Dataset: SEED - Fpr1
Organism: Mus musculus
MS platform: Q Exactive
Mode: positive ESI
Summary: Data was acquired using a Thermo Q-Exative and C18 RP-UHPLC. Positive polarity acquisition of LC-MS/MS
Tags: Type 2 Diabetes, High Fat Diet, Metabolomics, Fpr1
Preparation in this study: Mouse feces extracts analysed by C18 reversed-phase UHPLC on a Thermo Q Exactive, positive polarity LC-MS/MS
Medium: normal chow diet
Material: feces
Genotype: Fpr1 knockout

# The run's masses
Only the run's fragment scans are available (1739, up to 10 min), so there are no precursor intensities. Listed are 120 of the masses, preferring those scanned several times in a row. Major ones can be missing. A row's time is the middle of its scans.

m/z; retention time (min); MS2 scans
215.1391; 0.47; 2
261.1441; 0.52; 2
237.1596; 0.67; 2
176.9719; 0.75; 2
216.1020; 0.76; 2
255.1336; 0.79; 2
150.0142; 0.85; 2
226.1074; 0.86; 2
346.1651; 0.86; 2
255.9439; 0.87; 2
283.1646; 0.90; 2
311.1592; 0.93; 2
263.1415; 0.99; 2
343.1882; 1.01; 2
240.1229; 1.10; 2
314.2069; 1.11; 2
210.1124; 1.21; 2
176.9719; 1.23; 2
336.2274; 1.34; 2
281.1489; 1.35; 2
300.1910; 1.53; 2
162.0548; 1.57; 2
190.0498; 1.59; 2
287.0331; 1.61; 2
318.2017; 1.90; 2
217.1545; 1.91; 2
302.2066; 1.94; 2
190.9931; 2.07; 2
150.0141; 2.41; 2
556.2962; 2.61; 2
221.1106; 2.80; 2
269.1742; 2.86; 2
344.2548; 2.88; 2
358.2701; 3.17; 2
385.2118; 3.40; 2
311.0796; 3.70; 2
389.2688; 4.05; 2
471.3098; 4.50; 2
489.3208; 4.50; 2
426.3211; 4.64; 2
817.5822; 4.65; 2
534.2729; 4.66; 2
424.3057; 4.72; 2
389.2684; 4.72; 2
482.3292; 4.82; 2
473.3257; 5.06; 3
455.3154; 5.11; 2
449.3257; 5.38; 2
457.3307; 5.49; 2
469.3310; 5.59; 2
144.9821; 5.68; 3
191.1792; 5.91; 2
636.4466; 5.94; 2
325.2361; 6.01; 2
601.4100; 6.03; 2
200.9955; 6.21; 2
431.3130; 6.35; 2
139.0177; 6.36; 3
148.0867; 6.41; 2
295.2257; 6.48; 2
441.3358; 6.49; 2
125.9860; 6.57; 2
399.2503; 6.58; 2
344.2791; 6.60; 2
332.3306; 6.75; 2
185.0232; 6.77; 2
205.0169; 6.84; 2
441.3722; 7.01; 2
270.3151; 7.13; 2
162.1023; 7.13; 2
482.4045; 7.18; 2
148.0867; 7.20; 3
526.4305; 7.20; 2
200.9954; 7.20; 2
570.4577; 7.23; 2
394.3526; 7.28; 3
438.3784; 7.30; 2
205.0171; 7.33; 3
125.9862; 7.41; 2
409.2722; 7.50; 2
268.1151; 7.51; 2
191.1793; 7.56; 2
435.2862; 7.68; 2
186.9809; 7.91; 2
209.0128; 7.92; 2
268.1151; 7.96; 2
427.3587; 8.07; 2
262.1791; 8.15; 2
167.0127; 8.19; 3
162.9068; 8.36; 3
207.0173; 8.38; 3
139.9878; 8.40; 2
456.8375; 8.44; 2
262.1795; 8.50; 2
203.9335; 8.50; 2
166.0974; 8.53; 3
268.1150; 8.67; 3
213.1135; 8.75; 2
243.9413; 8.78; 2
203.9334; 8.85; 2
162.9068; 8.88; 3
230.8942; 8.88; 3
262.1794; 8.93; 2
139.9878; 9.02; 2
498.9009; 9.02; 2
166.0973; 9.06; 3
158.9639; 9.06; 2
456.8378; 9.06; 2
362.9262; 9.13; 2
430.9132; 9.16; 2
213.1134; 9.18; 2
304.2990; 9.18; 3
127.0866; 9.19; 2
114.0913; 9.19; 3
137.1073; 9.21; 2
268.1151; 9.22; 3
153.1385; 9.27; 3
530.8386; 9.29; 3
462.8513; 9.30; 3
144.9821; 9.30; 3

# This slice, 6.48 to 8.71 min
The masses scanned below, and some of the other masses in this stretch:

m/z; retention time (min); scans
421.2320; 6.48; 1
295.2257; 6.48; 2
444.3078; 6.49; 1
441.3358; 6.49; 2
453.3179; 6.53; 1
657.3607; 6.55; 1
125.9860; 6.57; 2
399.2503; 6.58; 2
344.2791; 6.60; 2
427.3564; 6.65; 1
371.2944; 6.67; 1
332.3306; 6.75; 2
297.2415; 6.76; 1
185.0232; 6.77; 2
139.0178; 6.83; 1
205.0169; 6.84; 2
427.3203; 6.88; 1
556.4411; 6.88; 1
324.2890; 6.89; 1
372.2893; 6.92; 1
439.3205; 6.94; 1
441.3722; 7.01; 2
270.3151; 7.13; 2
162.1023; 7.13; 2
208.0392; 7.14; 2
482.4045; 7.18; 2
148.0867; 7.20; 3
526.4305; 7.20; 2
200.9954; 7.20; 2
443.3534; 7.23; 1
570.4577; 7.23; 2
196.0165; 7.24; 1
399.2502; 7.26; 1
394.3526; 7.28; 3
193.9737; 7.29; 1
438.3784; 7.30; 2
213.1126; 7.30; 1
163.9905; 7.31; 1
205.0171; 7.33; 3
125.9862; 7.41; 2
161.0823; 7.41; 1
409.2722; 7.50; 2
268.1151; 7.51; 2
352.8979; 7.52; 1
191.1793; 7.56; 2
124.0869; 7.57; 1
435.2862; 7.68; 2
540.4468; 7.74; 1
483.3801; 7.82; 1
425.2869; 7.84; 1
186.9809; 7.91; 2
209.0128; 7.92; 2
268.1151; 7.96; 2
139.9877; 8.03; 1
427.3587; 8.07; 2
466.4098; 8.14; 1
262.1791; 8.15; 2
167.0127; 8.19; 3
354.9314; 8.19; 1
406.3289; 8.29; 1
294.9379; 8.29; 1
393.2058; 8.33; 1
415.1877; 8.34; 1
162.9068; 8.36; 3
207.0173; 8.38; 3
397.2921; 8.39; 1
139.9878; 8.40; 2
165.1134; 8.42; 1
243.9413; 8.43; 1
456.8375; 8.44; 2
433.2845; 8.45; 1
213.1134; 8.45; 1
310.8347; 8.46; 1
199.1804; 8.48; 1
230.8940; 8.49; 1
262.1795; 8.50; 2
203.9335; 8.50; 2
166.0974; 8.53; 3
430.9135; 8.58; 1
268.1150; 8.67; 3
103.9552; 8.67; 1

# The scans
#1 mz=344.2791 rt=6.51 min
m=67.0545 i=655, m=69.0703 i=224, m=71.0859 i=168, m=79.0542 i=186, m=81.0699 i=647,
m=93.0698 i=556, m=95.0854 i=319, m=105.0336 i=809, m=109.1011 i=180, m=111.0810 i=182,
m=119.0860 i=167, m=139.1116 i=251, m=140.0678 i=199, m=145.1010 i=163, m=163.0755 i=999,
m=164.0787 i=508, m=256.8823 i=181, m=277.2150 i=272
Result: C19H38NO4+; most likely C19H34O4 as [M+NH4]+. No structure assigned. Estimated probability 0.89.
Peaks: 277.2150: C18H29O2+; 163.0755: C10H11O2+; 145.1010: C11H13+; 139.1116: C9H15O+; 119.0860: C9H11+; 111.0810: C7H11O+; 109.1011: C8H13+; 105.0336: C7H5O+; 95.0854: C7H11+; 93.0698: C7H9+; 81.0699: C6H9+; 79.0542: C6H7+; 71.0859: C5H11+; 69.0703: C5H9+; 67.0545: C5H7+

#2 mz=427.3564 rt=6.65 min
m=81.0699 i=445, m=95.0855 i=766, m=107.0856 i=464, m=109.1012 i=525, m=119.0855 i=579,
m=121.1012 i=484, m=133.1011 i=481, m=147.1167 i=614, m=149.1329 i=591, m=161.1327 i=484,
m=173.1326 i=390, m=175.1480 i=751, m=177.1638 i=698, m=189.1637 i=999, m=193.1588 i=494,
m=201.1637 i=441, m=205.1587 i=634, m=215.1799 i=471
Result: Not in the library, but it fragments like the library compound (CC(=CCCC(C)C1CCC2(C)C3=CCC4C(C)(C)C(=O)CCC4(C)C3CCC12C)C(=O)O) offset by -27.9949 = -CO. Likely C29H46O2, observed as [M+H]+. Treat the relationship as a lead only.
Peaks: 215.1799: C16H23+; 205.1587: C14H21O+; 201.1637: C15H21+; 193.1588: C13H21O+; 189.1637: C14H21+; 177.1638: C13H21+; 175.1480: C13H19+; 173.1326: C13H17+; 161.1327: C12H17+; 149.1329: C11H17+; 147.1167: C11H15+; 133.1011: C10H13+; 121.1012: C9H13+; 119.0855: C9H11+; 109.1012: C8H13+; 107.0856: C8H11+; 95.0855: C7H11+; 81.0699: C6H9+

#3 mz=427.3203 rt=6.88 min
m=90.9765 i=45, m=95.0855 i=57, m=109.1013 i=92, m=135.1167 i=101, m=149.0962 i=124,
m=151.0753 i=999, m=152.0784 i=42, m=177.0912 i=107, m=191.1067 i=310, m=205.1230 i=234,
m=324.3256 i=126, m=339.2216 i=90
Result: Ion formula C28H43O3+; adduct and structure open. Estimated probability 1.00.
Peaks: 205.1230: C13H17O2+; 191.1067: C12H15O2+; 177.0912: C11H13O2+; 151.0753: C9H11O2+; 149.0962: C10H13O+; 135.1167: C10H15+; 109.1013: C8H13+; 95.0855: C7H11+
Candidates for C28H42O3 [M+H]+, with the chance of each: 13'-Hydroxy-gamma-tocotrienol, CC(=CCCC(C)=CCCC(C)=CCCC1(C)CCc2cc(O)c(C)c(C)c2O1)CO 13%; CC(=CCCC1(C)CCc2cc(O)c(C)c(C)c2O1)CCC=C(C)CCC(=O)C(C)C (in silico) 3%; other 84%

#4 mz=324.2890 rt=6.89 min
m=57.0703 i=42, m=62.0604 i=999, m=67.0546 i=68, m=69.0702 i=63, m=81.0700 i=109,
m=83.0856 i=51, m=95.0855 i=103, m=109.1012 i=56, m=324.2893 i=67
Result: Lipid NAE 18:2 (C20H37NO2, [M+H]+); chains and positions are not fixed. Estimated probability 0.97.
Peaks: 324.2893: precursor; 109.1012: C8H13+; 95.0855: C7H11+; 83.0856: C6H11+; 81.0700: C6H9+; 69.0702: C5H9+; 67.0546: C5H7+; 62.0604: C2H8NO+; 57.0703: C4H9+

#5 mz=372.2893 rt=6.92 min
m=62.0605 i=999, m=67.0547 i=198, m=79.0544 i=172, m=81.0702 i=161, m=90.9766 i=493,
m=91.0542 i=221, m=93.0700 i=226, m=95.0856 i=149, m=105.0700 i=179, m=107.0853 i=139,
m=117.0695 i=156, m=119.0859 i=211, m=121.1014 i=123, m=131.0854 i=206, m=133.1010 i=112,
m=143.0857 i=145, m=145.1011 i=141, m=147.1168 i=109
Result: Lipid: NAE 22:6 (C24H37NO2, [M+H]+). Double-bond position and branching are not determined.
Peaks: 147.1168: C11H15+; 145.1011: C11H13+; 143.0857: C11H11+; 133.1010: C10H13+; 131.0854: C10H11+; 121.1014: C9H13+; 119.0859: C9H11+; 117.0695: C9H9+; 107.0853: C8H11+; 105.0700: C8H9+; 95.0856: C7H11+; 93.0700: C7H9+; 91.0542: C7H7+; 81.0702: C6H9+; 79.0544: C6H7+; 67.0547: C5H7+; 62.0605: C2H8NO+

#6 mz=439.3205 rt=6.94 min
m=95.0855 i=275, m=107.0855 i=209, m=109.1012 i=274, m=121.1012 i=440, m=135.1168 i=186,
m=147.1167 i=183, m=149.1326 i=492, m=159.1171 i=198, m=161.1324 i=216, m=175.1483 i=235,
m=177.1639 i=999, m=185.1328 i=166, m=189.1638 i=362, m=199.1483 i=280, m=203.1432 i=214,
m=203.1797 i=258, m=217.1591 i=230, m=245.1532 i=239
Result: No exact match. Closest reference: 3-Hydroxy-11-ursen-28,13-olide, CC1CCC23CCC4(C)C5(C)CCC6C(C)(C)C(O)CCC6(C)C5C=CC4(OC2=O)C3C1C ([M+H-H2O]+ 437.3414), shifted by +1.9793 (+O -CH2). That gives C29H43O3+. The link is tentative.
Peaks: 217.1591: C15H21O+; 203.1797: C15H23+; 203.1432: C14H19O+; 199.1483: C15H19+; 189.1638: C14H21+; 185.1328: C14H17+; 177.1639: C13H21+; 175.1483: C13H19+; 161.1324: C12H17+; 159.1171: C12H15+; 149.1326: C11H17+; 147.1167: C11H15+; 135.1168: C10H15+; 121.1012: C9H13+; 109.1012: C8H13+; 107.0855: C8H11+; 95.0855: C7H11+

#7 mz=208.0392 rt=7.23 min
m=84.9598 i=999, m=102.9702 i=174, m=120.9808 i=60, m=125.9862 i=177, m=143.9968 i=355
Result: Probably not a sample metabolite as such: calcium adduct ion, CaC7H10N3O2+. Estimated probability 0.80.

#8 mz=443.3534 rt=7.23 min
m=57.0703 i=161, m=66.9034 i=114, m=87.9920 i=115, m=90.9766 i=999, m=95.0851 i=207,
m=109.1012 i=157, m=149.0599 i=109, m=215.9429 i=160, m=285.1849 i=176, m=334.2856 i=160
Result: Best ion formula, uncertain: C29H47O3+. A better scan would help confirm this.

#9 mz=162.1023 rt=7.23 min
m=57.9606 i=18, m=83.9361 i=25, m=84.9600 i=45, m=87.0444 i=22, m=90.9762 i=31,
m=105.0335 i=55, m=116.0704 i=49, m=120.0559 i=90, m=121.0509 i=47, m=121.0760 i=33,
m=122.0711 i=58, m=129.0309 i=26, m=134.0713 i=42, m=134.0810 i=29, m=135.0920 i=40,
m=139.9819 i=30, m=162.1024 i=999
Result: Ion formula C9H12N3+; adduct and structure open. A better scan would help confirm this.

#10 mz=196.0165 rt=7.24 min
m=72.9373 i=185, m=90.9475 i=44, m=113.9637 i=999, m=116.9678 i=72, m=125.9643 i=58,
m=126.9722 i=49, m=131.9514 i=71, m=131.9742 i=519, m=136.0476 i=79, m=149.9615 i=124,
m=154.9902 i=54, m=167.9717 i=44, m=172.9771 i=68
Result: Likely inorganic or metal-containing ion. Estimated probability 0.80.

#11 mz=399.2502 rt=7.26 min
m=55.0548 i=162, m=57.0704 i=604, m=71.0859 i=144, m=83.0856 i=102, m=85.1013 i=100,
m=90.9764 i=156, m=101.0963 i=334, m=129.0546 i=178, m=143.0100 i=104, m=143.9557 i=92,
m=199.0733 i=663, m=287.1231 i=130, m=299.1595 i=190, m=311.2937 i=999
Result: [M+H]+ of C18H39O7P, probably Tri(butoxyethyl)phosphate, CCCCOCCOP(=O)(OCCOCCCC)OCCOCCCC. Estimated probability 0.74.
Peaks: 199.0733: C6H16O5P+; 143.0100: C2H8O5P+; 129.0546: C6H9O3+; 101.0963: C6H13O+ (piece *CCOCCCC); 85.1013: C6H13+; 83.0856: C6H11+; 71.0859: C5H11+; 57.0704: C4H9+ (piece *CCCC); 55.0548: C4H7+
Candidates for C18H39O7P [M+H]+, with the chance of each: Tri(butoxyethyl)phosphate, CCCCOCCOP(=O)(OCCOCCCC)OCCOCCCC 74%; other 26%

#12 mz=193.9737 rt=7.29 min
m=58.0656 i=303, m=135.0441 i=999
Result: Likely inorganic or metal-containing ion. A better scan would help confirm this. Estimated probability 0.78.

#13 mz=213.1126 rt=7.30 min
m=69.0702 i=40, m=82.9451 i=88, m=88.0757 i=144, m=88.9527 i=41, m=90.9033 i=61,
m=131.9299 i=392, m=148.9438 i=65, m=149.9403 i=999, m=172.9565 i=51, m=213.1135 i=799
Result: Likely inorganic or metal-containing ion. Estimated probability 0.80.

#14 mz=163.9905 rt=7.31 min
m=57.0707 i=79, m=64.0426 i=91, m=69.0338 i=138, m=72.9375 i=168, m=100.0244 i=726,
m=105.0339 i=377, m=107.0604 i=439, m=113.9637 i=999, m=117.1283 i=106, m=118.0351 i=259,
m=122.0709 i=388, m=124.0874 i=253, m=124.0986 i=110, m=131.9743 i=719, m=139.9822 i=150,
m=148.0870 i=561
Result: Probably not a sample metabolite as such: iron adduct ion, FeC5H6N3+. A better scan would help confirm this. Estimated probability 0.86.

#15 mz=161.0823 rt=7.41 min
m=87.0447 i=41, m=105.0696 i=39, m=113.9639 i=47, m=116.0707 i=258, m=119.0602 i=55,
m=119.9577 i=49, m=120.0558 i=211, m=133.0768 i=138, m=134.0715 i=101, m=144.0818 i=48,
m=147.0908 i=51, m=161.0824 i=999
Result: Ion formula C8H9N4+; adduct and structure open.

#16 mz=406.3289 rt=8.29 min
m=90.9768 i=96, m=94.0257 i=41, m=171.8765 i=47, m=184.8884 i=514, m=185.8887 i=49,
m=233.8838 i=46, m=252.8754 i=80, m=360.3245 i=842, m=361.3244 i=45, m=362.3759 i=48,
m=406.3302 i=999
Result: C23H45NNaO3+; most likely C23H45NO3 as [M+Na]+. No structure assigned. This ion alone may not settle the call. Estimated probability 0.89.
Peaks: 406.3302: precursor; 360.3245: C22H43NNaO+ (CH2O2 lost); 94.0257: C3H5NNaO+

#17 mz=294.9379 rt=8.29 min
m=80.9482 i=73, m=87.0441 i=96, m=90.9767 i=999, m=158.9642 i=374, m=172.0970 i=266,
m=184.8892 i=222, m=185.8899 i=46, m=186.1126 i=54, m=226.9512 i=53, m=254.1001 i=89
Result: Likely salt cluster ion. Estimated probability 0.80.

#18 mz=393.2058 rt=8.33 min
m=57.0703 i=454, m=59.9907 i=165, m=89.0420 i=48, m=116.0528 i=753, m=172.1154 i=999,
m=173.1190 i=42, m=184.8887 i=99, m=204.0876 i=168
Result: C18H37N2OS3+; most likely C18H36N2OS3 as [M+H]+. No structure assigned. Estimated probability 0.89.
Peaks: 204.0876: C9H18NS2+; 172.1154: C9H18NS+; 116.0528: C5H10NS+; 89.0420: C4H9S+; 59.9907: CH2NS+; 57.0703: C4H9+
Candidates for C18H36N2OS3 [M+H]+, with the chance of each: CCCCN(CCCC)C(=O)SSC(=S)N(CCCC)CCCC (in silico) 16%; CCCCN(CCCC)C(=S)S(=O)C(=S)N(CCCC)CCCC (in silico) 3%; other 81%

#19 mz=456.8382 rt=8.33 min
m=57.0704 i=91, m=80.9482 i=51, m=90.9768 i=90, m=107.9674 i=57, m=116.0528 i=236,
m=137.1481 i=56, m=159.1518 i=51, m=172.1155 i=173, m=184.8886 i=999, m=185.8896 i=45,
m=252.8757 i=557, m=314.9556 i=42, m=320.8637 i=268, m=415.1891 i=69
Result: Likely inorganic or metal-containing ion. Estimated probability 0.80.

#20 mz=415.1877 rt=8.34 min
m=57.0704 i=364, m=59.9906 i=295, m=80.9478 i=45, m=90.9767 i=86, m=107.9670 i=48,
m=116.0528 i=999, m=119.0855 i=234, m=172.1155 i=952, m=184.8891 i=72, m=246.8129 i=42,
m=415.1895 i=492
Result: Comes out with scan 18, and the two masses fit one molecule, C18H36N2OS3, as [M+H]+ there and [M+Na]+ here. That would make the ion C18H36N2NaOS3+.
Peaks: 415.1895: precursor; 172.1155: C9H18NS+; 119.0855: C9H11+; 116.0528: C5H10NS+; 59.9906: CH2NS+; 57.0704: C4H9+

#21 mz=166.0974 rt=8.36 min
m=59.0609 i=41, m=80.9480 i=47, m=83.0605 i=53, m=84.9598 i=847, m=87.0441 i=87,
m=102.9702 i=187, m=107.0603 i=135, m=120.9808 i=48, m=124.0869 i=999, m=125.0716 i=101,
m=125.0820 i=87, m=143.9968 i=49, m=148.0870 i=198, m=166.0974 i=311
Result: Best ion formula, uncertain: C8H12N3O+. Estimated probability 0.68.
Peaks: 166.0974: precursor; 148.0870: C8H10N3+ (H2O lost); 125.0716: C6H9N2O+ (C2H3N lost); 124.0869: C6H10N3+ (C2H2O lost); 107.0603: C6H7N2+ (C2H5NO lost); 83.0605: C4H7N2+ (C4H5NO lost); 59.0609: C2H7N2+
Candidates for C8H11N3O [M+H]+, with the chance of each: N-(4,6-dimethylpyrimidin-2-yl)acetamide, CC(=O)Nc1nc(C)cc(C)n1 4%; 1-(4,6-dimethyl-1,3,5-triazin-2-yl)propan-2-one, CC(=O)Cc1nc(C)nc(C)n1 3%; N-(2,6-dimethylpyrimidin-4-yl)acetamide, CC(=O)Nc1cc(C)nc(C)n1 (in silico) 3%; other 90%

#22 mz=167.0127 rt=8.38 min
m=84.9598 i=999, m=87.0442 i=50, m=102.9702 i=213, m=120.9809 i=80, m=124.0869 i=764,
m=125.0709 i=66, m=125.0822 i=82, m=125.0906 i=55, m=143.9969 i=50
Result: Likely inorganic or metal-containing ion. Estimated probability 0.80.

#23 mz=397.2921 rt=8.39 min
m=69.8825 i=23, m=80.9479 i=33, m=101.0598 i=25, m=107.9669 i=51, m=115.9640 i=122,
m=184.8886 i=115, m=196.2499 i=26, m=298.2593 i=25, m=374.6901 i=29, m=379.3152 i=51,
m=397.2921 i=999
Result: Best ion formula, uncertain: C21H42NaO5+. This ion alone may not settle the call.

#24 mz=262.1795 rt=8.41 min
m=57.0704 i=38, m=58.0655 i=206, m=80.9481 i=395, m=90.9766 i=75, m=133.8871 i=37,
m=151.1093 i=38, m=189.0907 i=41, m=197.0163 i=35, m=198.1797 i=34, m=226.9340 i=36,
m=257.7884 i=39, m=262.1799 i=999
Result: Ion formula C16H24NO2+; adduct and structure open. A better scan would help confirm this.

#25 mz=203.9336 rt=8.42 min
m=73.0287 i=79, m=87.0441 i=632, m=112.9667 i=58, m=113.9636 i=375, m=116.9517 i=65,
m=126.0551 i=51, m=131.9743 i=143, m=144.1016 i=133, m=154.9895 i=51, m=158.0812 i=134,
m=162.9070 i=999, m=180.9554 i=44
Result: Unassigned.

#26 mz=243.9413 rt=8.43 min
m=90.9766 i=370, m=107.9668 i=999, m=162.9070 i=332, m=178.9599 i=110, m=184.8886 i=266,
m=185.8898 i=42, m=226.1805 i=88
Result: Likely inorganic or metal-containing ion. Estimated probability 0.80.

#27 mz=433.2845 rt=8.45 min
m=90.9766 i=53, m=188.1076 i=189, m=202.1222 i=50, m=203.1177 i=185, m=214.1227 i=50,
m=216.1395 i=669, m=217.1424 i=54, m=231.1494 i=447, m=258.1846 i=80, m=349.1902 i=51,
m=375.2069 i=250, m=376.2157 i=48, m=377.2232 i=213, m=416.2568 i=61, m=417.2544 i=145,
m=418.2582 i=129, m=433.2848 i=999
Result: Ion formula C28H37N2O2+; adduct and structure open. Estimated probability 0.99. Class: Quinolines and derivatives.
Peaks: 433.2848: precursor; 417.2544: C27H33N2O2+ (CH4 lost); 416.2568: C28H34NO2+ (NH3 lost); 377.2232: C24H29N2O2+ (C4H8 lost); 375.2069: C24H27N2O2+ (C4H10 lost); 349.1902: C22H25N2O2+ (C6H12 lost); 258.1846: C17H24NO+; 231.1494: C14H19N2O+; 214.1227: C14H16NO+; 203.1177: C12H15N2O+; 202.1222: C13H16NO+; 188.1076: C12H14NO+

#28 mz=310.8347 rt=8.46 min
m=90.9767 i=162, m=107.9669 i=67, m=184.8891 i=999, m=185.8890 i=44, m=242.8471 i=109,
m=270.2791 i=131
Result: Likely inorganic or metal-containing ion. Estimated probability 0.80.

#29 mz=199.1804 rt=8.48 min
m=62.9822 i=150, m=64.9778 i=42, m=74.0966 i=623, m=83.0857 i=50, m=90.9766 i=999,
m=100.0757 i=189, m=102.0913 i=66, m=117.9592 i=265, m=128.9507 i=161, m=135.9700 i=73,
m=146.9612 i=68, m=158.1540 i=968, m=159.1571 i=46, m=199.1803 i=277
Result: Best ion formula, uncertain: C11H23N2O+. Estimated probability 0.89.
Peaks: 199.1803: precursor; 158.1540: C9H20NO+ (C2H3N lost); 102.0913: C5H12NO+ (C6H11N lost); 100.0757: C5H10NO+ (C6H13N lost); 83.0857: C6H11+; 74.0966: C4H12N+

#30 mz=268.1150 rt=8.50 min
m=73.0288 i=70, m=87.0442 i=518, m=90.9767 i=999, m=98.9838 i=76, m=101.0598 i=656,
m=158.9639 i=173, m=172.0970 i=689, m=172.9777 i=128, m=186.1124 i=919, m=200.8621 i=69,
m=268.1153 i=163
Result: Low-mass fragments fit 172.0970 C8H14NO3+, 101.0598 C5H9O2+, 87.0442 C4H7O2+, 73.0288 C3H5O2+.

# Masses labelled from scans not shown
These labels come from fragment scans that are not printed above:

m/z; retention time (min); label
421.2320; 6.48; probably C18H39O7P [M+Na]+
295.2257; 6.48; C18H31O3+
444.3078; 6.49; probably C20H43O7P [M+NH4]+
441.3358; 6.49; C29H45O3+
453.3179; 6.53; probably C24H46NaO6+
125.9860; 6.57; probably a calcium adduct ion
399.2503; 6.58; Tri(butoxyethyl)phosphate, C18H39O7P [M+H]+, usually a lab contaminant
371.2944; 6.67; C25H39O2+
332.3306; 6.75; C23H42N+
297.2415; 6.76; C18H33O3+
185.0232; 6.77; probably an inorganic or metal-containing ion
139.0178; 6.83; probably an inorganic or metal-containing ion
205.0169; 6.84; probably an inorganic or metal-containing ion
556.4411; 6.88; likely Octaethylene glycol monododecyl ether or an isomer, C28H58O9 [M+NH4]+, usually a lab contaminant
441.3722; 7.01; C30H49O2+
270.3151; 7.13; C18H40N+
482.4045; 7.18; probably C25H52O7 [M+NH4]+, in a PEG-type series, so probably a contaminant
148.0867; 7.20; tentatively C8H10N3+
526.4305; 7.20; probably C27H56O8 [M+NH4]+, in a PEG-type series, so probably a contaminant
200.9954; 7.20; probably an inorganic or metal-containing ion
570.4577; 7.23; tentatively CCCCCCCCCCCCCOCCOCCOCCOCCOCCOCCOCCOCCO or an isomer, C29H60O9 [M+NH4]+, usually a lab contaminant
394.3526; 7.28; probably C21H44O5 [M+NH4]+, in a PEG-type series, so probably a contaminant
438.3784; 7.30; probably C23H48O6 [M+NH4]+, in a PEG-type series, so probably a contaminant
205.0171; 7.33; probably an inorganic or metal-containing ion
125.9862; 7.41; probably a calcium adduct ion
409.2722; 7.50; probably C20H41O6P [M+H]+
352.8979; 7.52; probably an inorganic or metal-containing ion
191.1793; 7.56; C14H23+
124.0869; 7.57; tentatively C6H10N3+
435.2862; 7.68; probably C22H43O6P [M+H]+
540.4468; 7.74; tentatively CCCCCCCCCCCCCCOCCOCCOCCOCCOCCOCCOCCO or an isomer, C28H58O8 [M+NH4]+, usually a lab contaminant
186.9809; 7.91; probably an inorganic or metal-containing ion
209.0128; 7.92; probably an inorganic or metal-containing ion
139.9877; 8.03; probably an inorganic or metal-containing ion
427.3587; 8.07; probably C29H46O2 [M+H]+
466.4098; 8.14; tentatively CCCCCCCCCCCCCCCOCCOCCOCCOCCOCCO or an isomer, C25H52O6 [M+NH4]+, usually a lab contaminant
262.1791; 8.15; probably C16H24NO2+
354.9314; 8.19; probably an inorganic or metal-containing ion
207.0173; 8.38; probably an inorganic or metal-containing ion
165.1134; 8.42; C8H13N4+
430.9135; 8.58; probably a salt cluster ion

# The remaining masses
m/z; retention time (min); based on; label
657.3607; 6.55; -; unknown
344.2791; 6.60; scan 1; probably C19H34O4 [M+NH4]+
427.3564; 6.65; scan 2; probably C29H46O2 [M+H]+
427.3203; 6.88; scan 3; C28H43O3+
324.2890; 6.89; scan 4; NAE 18:2, C20H37NO2 [M+H]+
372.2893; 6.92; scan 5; NAE 22:6, C24H37NO2 [M+H]+
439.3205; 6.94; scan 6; C29H43O3+
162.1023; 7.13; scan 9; probably C9H12N3+
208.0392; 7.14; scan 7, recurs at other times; probably a calcium adduct ion (perhaps background, or a peak's tail)
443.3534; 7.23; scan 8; tentatively C29H47O3+
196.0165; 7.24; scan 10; probably an inorganic or metal-containing ion
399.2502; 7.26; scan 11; likely Tri(butoxyethyl)phosphate, C18H39O7P [M+H]+, usually a lab contaminant
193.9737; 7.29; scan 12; probably an inorganic or metal-containing ion
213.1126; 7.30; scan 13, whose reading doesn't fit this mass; unknown
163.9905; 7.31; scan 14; probably an iron adduct ion
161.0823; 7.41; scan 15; probably C8H9N4+
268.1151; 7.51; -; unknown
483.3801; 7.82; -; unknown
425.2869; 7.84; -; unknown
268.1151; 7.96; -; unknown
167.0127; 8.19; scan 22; probably an inorganic or metal-containing ion
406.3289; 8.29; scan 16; probably C23H45NO3 [M+Na]+
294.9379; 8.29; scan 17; probably a salt cluster ion
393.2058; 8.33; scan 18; probably C18H36N2OS3 [M+H]+
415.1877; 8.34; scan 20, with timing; probably [M+Na]+ of the molecule that gives 393.2058 (C18H36N2OS3)
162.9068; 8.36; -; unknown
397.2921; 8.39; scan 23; tentatively C21H42NaO5+
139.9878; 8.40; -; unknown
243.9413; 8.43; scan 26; probably an inorganic or metal-containing ion
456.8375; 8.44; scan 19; probably an inorganic or metal-containing ion
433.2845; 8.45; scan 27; C28H37N2O2+
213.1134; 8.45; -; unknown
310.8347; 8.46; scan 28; probably an inorganic or metal-containing ion
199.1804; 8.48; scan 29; tentatively C11H23N2O+
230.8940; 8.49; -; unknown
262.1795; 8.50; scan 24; probably C16H24NO2+
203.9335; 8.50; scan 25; unknown
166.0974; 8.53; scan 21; tentatively C8H12N3O+
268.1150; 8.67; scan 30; unknown
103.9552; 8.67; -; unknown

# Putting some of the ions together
- At 8.33 min, 2 masses probably come from one molecule, C18H36N2OS3: 393.2058 [M+H]+ and 415.1877 [M+Na]+.